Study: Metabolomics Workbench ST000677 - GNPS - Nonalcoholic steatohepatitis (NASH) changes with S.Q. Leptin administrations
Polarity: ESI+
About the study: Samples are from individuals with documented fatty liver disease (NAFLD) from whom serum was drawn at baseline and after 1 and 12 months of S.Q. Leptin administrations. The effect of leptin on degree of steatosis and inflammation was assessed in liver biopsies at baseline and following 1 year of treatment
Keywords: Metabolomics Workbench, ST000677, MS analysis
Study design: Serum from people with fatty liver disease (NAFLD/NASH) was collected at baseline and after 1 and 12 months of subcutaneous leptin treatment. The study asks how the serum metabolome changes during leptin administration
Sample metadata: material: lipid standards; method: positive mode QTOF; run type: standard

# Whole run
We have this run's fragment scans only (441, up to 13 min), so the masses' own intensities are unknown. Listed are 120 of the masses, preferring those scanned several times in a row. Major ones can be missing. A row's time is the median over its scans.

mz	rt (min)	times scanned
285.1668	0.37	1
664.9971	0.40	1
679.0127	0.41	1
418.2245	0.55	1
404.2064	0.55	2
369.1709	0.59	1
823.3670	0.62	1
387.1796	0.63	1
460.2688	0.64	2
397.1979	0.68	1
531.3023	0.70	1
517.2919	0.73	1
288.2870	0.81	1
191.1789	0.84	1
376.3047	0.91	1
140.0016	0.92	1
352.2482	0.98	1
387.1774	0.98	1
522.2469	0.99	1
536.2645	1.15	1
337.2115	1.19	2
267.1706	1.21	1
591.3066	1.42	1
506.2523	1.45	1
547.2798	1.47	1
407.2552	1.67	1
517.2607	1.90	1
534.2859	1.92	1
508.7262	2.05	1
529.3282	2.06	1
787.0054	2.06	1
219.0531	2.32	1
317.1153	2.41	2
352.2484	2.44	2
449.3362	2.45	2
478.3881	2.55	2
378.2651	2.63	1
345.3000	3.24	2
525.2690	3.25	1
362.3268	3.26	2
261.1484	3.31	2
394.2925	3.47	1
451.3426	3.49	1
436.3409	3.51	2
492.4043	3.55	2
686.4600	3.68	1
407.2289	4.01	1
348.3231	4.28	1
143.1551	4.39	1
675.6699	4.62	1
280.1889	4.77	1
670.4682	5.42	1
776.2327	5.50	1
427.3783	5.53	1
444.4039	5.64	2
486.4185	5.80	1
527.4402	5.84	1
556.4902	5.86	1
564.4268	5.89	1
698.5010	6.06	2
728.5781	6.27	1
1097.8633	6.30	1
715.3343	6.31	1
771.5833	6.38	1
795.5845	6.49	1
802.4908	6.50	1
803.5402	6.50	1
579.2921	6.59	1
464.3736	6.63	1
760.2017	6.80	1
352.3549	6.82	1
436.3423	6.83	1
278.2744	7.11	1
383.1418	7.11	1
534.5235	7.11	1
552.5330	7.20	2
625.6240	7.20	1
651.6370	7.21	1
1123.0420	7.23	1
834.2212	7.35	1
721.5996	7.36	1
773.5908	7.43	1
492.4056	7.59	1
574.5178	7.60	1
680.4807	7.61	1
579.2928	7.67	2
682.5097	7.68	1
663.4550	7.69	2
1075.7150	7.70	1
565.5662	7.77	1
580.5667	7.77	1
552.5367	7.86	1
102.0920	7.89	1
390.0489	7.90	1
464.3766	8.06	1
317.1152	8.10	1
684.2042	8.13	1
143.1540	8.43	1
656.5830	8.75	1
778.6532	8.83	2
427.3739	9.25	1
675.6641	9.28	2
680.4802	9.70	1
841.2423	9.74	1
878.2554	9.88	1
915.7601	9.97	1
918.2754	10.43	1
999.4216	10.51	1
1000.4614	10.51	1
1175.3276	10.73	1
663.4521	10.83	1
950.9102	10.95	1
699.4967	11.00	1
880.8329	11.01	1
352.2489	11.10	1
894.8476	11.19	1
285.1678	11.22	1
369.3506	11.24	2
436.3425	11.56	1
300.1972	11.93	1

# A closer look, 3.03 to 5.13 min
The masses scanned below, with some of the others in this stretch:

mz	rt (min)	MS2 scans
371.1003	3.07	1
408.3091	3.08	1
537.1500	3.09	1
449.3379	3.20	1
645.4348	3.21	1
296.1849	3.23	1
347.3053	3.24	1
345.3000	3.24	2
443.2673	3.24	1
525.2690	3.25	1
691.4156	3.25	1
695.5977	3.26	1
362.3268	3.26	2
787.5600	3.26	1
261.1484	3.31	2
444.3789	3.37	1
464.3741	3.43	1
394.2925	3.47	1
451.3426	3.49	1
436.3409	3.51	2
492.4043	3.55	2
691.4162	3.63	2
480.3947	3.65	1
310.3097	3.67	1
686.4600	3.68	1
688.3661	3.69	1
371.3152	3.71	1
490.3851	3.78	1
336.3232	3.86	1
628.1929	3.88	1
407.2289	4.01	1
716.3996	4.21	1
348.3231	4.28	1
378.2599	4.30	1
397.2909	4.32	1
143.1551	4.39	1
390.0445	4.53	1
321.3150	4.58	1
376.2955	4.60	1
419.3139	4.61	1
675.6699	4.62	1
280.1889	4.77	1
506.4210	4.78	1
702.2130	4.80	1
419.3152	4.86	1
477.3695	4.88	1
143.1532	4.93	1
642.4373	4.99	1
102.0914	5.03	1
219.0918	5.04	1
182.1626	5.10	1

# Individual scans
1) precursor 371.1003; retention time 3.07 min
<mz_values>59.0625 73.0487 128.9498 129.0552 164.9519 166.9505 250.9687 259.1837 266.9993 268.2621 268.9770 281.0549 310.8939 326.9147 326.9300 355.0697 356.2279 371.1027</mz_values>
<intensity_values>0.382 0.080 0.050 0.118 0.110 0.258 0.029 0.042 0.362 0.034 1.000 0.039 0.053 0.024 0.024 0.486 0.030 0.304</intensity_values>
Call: Reads as siloxane background ion. (p = 0.95)

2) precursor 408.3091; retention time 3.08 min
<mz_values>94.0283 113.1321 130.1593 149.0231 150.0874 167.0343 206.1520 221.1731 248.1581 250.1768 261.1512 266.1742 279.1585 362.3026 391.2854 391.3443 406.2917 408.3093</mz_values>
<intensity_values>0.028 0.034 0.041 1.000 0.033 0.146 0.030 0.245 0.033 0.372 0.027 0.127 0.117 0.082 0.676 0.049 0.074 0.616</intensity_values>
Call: C24H42NO4+; most likely C24H38O4 as [M+NH4]+. No structure assigned. (p = 0.86). Class: Benzene and substituted derivatives.
Peak formulas, by exact mass:
- 149.0231: C8H5O3+
- 167.0343: C8H7O4+
- 221.1731: C11H25O4+
- 266.1742: C15H24NO3+
- 279.1585: C16H23O4+
- 362.3026: C23H40NO2+
- 391.2854: C24H39O4+
- 408.3093: precursor

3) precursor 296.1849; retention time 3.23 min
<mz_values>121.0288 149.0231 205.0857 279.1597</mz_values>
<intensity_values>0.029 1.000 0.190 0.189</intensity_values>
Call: [M+NH4]+ of C16H22O4; probably Dibutyl phthalate, CCCCOC(=O)c1ccccc1C(=O)OCCCC or a near isomer. (p = 0.90). Class: Benzene and substituted derivatives.
Ranked candidates for C16H22O4 [M+NH4]+:
- Dibutyl phthalate, CCCCOC(=O)c1ccccc1C(=O)OCCCC, p=0.45
- Diisobutyl phthalate, CC(C)COC(=O)c1ccccc1C(=O)OCC(C)C, p=0.03
- not listed, p=0.52
Peak formulas, by exact mass:
- 149.0231: C8H5O3+
- 279.1597: C16H23O4+

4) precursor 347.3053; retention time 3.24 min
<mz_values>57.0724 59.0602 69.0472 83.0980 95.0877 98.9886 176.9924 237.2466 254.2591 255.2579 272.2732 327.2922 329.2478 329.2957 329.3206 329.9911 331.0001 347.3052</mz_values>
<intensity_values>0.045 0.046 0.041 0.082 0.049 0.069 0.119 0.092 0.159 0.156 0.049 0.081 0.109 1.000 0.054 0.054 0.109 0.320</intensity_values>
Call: Ion formula probably C20H41O4+. The selected precursor is its M+2 isotope peak.

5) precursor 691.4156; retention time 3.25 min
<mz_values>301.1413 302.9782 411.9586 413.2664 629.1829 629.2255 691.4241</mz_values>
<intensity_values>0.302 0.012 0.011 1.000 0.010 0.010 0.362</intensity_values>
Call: Ion formula probably C40H60NaO8+. This scan alone may not settle the call. (p = 0.85)

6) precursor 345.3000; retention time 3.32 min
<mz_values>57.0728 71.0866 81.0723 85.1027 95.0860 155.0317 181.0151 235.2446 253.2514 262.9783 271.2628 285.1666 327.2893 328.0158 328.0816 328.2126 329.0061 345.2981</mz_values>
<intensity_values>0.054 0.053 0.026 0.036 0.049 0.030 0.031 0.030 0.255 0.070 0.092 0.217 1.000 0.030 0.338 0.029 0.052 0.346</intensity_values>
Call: A weak lead: MG 17:0, C20H40O4, [M+H]+. (p = 0.54).
Peak formulas, by exact mass:
- 71.0866: C5H11+
- 95.0860: C7H11+
- 253.2514: C17H33O+
- 271.2628: C17H35O2+
- 327.2893: C20H39O3+
- 345.2981: precursor

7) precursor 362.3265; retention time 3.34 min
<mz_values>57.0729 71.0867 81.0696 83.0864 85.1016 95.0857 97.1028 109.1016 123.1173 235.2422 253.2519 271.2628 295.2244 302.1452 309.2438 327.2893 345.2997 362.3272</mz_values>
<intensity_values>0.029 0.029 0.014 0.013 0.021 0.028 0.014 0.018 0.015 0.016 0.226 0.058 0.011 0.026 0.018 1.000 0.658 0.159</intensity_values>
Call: Appears at about the same time as scan 6, and together they fit one molecule, C20H40O4, as [M+H]+ there and [M+NH4]+ here. Probably MG 17:0, C20H40O4, as [M+NH4]+. (p = 0.83).
Peak formulas, by exact mass:
- 253.2519: C17H33O+
- 271.2628: C17H35O2+
- 327.2893: C20H39O3+
- 345.2997: C20H41O4+
- 362.3272: precursor

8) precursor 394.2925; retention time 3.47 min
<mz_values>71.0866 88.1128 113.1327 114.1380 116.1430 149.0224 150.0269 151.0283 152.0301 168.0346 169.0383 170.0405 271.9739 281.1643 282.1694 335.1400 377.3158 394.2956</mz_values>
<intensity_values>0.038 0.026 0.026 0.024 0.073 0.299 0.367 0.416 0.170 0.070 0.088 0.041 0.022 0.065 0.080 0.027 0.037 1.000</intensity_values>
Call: Small ions: 116.1430 C7H18N+, 113.1327 C8H17+, 88.1128 C5H14N+, 71.0866 C5H11+.

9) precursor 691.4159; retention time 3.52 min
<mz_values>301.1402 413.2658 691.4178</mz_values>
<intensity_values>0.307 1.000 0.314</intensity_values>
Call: Ion formula C40H60NaO8+; adduct and structure open. This scan alone may not settle the call. (p = 0.93)

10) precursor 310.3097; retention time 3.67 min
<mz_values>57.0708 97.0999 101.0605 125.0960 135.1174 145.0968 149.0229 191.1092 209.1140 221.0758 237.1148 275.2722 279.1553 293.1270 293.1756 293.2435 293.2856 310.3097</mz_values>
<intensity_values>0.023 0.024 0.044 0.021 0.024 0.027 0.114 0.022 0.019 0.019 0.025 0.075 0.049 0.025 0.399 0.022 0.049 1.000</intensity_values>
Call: Ion formula probably C20H40NO+. This scan alone may not settle the call.

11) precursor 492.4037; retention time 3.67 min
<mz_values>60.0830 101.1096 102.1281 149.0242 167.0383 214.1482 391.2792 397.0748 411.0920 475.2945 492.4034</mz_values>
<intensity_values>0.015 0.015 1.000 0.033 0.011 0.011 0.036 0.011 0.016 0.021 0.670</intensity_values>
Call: Ion formula probably C30H54NO4+. (p = 0.81)

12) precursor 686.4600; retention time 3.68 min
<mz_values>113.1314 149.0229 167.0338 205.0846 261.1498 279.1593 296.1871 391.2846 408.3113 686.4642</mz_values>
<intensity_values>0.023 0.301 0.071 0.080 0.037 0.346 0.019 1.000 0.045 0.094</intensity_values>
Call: Ion formula probably C40H64NO8+. This ion alone may not settle the call. (p = 0.79).
Peak formulas, by exact mass:
- 149.0229: C8H5O3+
- 167.0338: C8H7O4+
- 205.0846: C12H13O3+
- 279.1593: C16H23O4+
- 391.2846: C24H39O4+
- 408.3113: C24H42NO4+
- 686.4642: precursor

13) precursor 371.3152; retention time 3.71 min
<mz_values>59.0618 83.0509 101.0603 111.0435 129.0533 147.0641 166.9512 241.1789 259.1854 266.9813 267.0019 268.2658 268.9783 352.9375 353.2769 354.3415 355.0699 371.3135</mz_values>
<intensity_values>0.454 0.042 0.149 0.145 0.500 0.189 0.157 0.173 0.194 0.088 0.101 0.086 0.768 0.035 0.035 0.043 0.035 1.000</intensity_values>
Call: Ion formula C22H43O4+; adduct and structure open. This scan alone may not settle the call.

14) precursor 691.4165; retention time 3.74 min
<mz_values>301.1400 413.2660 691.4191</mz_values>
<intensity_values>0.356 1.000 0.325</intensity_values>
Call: Ion formula probably C40H60NaO8+. This scan alone may not settle the call. (p = 0.88)

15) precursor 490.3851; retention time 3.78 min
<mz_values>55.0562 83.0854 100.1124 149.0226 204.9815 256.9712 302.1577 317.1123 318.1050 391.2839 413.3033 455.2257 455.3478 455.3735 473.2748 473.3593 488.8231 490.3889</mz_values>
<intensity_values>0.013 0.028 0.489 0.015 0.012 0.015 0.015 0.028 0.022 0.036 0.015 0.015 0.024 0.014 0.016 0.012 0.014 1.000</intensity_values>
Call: C30H52NO4+; most likely C30H51NO4 as [M+H]+. No structure assigned. (p = 0.83).
Peak formulas, by exact mass:
- 83.0854: C6H11+
- 100.1124: C6H14N+
- 391.2839: C24H39O4+
- 455.3478: C30H47O3+
- 490.3889: precursor

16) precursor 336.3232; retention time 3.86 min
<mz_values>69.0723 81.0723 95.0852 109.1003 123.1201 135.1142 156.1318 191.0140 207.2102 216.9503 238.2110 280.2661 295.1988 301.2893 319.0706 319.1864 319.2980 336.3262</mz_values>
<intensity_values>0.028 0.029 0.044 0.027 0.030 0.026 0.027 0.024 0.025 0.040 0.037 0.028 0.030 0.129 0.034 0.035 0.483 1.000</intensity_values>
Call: Ion formula C22H42NO+; adduct and structure open. This scan alone may not settle the call. (p = 0.90).
Peak formulas, by exact mass:
- 95.0852: C7H11+
- 109.1003: C8H13+
- 207.2102: C15H27+
- 301.2893: C22H37+
- 319.2980: C22H39O+
- 336.3262: precursor

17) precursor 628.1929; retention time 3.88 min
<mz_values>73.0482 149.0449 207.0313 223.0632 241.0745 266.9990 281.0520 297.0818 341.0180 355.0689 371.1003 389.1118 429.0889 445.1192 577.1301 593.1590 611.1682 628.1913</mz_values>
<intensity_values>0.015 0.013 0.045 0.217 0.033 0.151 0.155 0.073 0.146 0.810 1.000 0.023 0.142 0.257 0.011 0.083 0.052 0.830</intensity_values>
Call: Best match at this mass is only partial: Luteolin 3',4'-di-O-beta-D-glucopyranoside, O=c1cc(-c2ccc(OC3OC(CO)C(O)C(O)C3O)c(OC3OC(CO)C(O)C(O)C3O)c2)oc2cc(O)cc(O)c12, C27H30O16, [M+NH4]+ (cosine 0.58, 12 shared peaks).

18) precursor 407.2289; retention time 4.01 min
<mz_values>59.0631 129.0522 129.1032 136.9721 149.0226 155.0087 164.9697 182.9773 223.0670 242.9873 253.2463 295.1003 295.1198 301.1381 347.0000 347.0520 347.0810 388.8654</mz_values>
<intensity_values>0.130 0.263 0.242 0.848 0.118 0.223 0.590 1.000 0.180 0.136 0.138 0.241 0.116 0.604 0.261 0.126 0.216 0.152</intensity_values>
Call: Small ions: 129.1032 C6H13N2O+.

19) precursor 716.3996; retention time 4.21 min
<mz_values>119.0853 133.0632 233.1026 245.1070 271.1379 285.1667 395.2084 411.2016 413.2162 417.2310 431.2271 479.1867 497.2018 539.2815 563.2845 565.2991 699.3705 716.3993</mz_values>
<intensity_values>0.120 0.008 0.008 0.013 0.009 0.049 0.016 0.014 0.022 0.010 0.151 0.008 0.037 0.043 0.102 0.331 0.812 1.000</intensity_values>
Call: Losses from the precursor: NH3 to 699.3705. Small ions: 119.0853 C9H11+. Formula candidates: C39H58NO11+, score 0.46; C34H58N3O13+, score 0.10; C37H59NNaO11+, score 0.08.

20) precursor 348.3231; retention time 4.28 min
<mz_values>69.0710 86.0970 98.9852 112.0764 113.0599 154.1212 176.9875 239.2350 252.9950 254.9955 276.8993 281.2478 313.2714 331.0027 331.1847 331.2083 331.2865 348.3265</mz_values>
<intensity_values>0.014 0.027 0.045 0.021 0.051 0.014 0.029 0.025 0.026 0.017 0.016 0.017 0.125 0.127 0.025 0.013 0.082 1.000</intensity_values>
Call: Ion formula probably C23H42NO+.

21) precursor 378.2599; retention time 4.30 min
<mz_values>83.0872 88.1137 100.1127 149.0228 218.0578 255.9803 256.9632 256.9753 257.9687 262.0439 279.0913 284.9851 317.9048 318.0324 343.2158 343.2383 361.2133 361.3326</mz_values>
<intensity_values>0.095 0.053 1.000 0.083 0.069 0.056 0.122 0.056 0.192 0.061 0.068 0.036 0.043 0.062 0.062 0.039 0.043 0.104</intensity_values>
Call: C22H36NO4+; most likely C22H35NO4 as [M+H]+. No structure assigned. (p = 0.73). Class: Benzene and substituted derivatives. This scan alone may not settle the call.
Peak formulas, by exact mass:
- 100.1127: C6H14N+
- 149.0228: C8H5O3+

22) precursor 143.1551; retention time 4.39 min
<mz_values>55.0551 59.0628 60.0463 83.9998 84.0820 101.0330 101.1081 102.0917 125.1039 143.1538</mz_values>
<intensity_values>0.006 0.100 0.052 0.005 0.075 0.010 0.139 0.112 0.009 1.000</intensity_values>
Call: C8H19N2+; most likely C8H18N2 as [M+H]+. No structure assigned.

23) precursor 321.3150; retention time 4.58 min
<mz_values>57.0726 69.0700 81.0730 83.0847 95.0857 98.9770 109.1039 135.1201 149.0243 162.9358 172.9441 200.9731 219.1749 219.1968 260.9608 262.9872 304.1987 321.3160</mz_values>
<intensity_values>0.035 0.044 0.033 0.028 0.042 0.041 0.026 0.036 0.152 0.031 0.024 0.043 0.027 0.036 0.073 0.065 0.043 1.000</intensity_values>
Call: Ion formula probably C22H41O+. This ion alone may not settle the call.

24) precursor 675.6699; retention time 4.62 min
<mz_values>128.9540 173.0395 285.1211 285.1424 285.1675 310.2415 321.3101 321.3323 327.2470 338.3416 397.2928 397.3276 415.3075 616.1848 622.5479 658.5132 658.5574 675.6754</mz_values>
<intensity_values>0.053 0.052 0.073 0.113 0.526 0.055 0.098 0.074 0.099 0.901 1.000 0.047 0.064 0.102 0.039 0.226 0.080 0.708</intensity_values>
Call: Ion formula C44H87N2O2+; adduct and structure open. This scan alone may not settle the call.

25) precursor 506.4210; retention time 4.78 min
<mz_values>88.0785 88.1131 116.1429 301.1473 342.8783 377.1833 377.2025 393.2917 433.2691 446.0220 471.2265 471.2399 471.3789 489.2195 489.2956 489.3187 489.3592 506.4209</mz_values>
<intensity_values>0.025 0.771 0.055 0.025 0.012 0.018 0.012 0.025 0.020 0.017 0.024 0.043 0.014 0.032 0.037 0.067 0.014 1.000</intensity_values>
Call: Small ions: 116.1429 C7H18N+, 88.1131 C5H14N+. Formula candidates: C31H56NO4+, score 0.14.

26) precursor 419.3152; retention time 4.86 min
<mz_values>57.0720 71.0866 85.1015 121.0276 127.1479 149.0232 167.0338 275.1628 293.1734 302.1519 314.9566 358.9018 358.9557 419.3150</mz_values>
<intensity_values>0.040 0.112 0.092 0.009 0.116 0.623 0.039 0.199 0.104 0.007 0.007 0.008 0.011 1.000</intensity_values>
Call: [M+H]+ of C26H42O4; probably Diisononyl phthalate, CC(C)CCCCCCOC(=O)c1ccccc1C(=O)OCCCCCCC(C)C or a near isomer. (p = 0.76).
Peak formulas, by exact mass:
- 71.0866: C5H11+
- 85.1015: C6H13+
- 127.1479: C9H19+
- 149.0232: C8H5O3+
- 167.0338: C8H7O4+
- 275.1628: C17H23O3+
- 293.1734: C17H25O4+
- 419.3150: precursor

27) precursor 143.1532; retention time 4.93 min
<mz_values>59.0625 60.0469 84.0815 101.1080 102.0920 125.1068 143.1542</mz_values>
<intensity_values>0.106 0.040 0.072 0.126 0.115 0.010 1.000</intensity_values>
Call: C8H19N2+; most likely C8H18N2 as [M+H]+. No structure assigned.

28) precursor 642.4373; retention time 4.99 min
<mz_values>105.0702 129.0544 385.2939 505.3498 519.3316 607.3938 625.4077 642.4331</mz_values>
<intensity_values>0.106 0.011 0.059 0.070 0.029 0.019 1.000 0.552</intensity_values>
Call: Ion formula probably C38H60NO7+. (p = 0.51).
Ranked candidates for C38H56O7 [M+NH4]+:
- CCCCCCCCCCCCCCCC(=O)OCC(O)C1OC(c2ccc(C)cc2)OC2COC(c3ccc(C)cc3)OC21 (in silico), p=0.10
- not listed, p=0.90
Peak formulas, by exact mass:
- 105.0702: C8H9+
- 385.2939: C22H41O5+
- 505.3498: C30H49O6+
- 625.4077: C38H57O7+
- 642.4331: precursor

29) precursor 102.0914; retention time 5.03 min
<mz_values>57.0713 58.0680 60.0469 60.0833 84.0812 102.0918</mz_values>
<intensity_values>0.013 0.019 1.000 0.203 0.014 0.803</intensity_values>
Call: Ion formula probably C5H12NO+.

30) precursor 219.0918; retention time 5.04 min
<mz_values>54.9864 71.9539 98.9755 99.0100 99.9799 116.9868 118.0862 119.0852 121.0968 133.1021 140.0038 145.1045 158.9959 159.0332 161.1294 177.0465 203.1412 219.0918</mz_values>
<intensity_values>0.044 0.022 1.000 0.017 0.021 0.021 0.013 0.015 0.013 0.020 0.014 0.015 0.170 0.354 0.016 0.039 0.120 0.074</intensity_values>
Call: Reads as metal adduct ion. (p = 0.71)

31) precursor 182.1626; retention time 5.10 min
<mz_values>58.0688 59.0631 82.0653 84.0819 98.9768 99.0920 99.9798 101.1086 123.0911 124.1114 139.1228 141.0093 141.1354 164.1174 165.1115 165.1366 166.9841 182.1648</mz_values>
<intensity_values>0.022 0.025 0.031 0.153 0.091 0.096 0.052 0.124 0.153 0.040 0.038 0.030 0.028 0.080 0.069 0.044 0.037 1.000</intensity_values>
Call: C10H20N3+; most likely C10H19N3 as [M+H]+. No structure assigned. (p = 0.80).
Peak formulas, by exact mass:
- 82.0653: C5H8N+
- 84.0819: C5H10N+
- 99.0920: C5H11N2+
- 101.1086: C5H13N2+
- 123.0911: C7H11N2+
- 124.1114: C8H14N+
- 139.1228: C8H15N2+
- 182.1648: precursor

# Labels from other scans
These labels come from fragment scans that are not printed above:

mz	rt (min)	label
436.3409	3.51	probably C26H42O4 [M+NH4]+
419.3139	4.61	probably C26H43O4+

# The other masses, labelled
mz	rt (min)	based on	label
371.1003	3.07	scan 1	probably a siloxane background ion
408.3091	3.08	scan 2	probably C24H38O4 [M+NH4]+
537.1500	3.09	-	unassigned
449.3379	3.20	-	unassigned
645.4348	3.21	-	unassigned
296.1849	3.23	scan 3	likely Dibutyl phthalate or an isomer, C16H22O4 [M+NH4]+, usually a lab contaminant
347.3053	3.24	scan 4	perhaps an isotope peak of C20H41O4+
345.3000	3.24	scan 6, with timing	probably [M+H]+ of the molecule that gives 362.3268 (likely MG 17:0)
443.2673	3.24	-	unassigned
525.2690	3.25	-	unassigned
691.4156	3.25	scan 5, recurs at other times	tentatively C40H60NaO8+ (perhaps background, or a peak's tail)
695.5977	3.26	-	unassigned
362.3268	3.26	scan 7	likely MG 17:0, C20H40O4 [M+NH4]+
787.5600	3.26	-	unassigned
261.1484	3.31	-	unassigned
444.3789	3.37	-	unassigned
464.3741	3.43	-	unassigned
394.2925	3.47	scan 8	unassigned
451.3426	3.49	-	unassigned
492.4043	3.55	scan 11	tentatively C30H54NO4+
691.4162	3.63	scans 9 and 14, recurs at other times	probably C40H60NaO8+ (perhaps background, or a peak's tail)
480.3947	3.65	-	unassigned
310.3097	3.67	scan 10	tentatively C20H40NO+
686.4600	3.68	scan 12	tentatively C40H64NO8+
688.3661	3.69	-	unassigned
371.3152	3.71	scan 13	probably C22H43O4+
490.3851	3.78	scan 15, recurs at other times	probably C30H51NO4 [M+H]+ (perhaps background, or a peak's tail)
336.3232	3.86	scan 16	probably C22H42NO+
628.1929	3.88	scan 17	unassigned
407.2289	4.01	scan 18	unassigned
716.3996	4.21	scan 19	unassigned
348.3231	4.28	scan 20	tentatively C23H42NO+
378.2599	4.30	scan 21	probably C22H35NO4 [M+H]+
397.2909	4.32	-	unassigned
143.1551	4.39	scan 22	probably C8H18N2 [M+H]+
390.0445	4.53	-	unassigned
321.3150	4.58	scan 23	tentatively C22H41O+
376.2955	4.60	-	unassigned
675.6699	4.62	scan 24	probably C44H87N2O2+
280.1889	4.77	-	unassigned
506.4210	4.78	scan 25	unassigned
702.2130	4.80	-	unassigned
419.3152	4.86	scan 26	likely Diisononyl phthalate or an isomer, C26H42O4 [M+H]+, usually a lab contaminant
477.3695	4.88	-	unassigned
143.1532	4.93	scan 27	probably C8H18N2 [M+H]+
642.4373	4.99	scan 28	tentatively C38H60NO7+
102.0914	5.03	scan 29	tentatively C5H12NO+
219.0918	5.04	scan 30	probably a metal adduct ion
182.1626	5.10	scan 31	probably C10H19N3 [M+H]+

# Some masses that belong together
- At 3.26 min, 2 masses probably come from one molecule, likely MG 17:0 (C20H40O4): 362.3268 [M+NH4]+ and 345.3000 [M+H]+.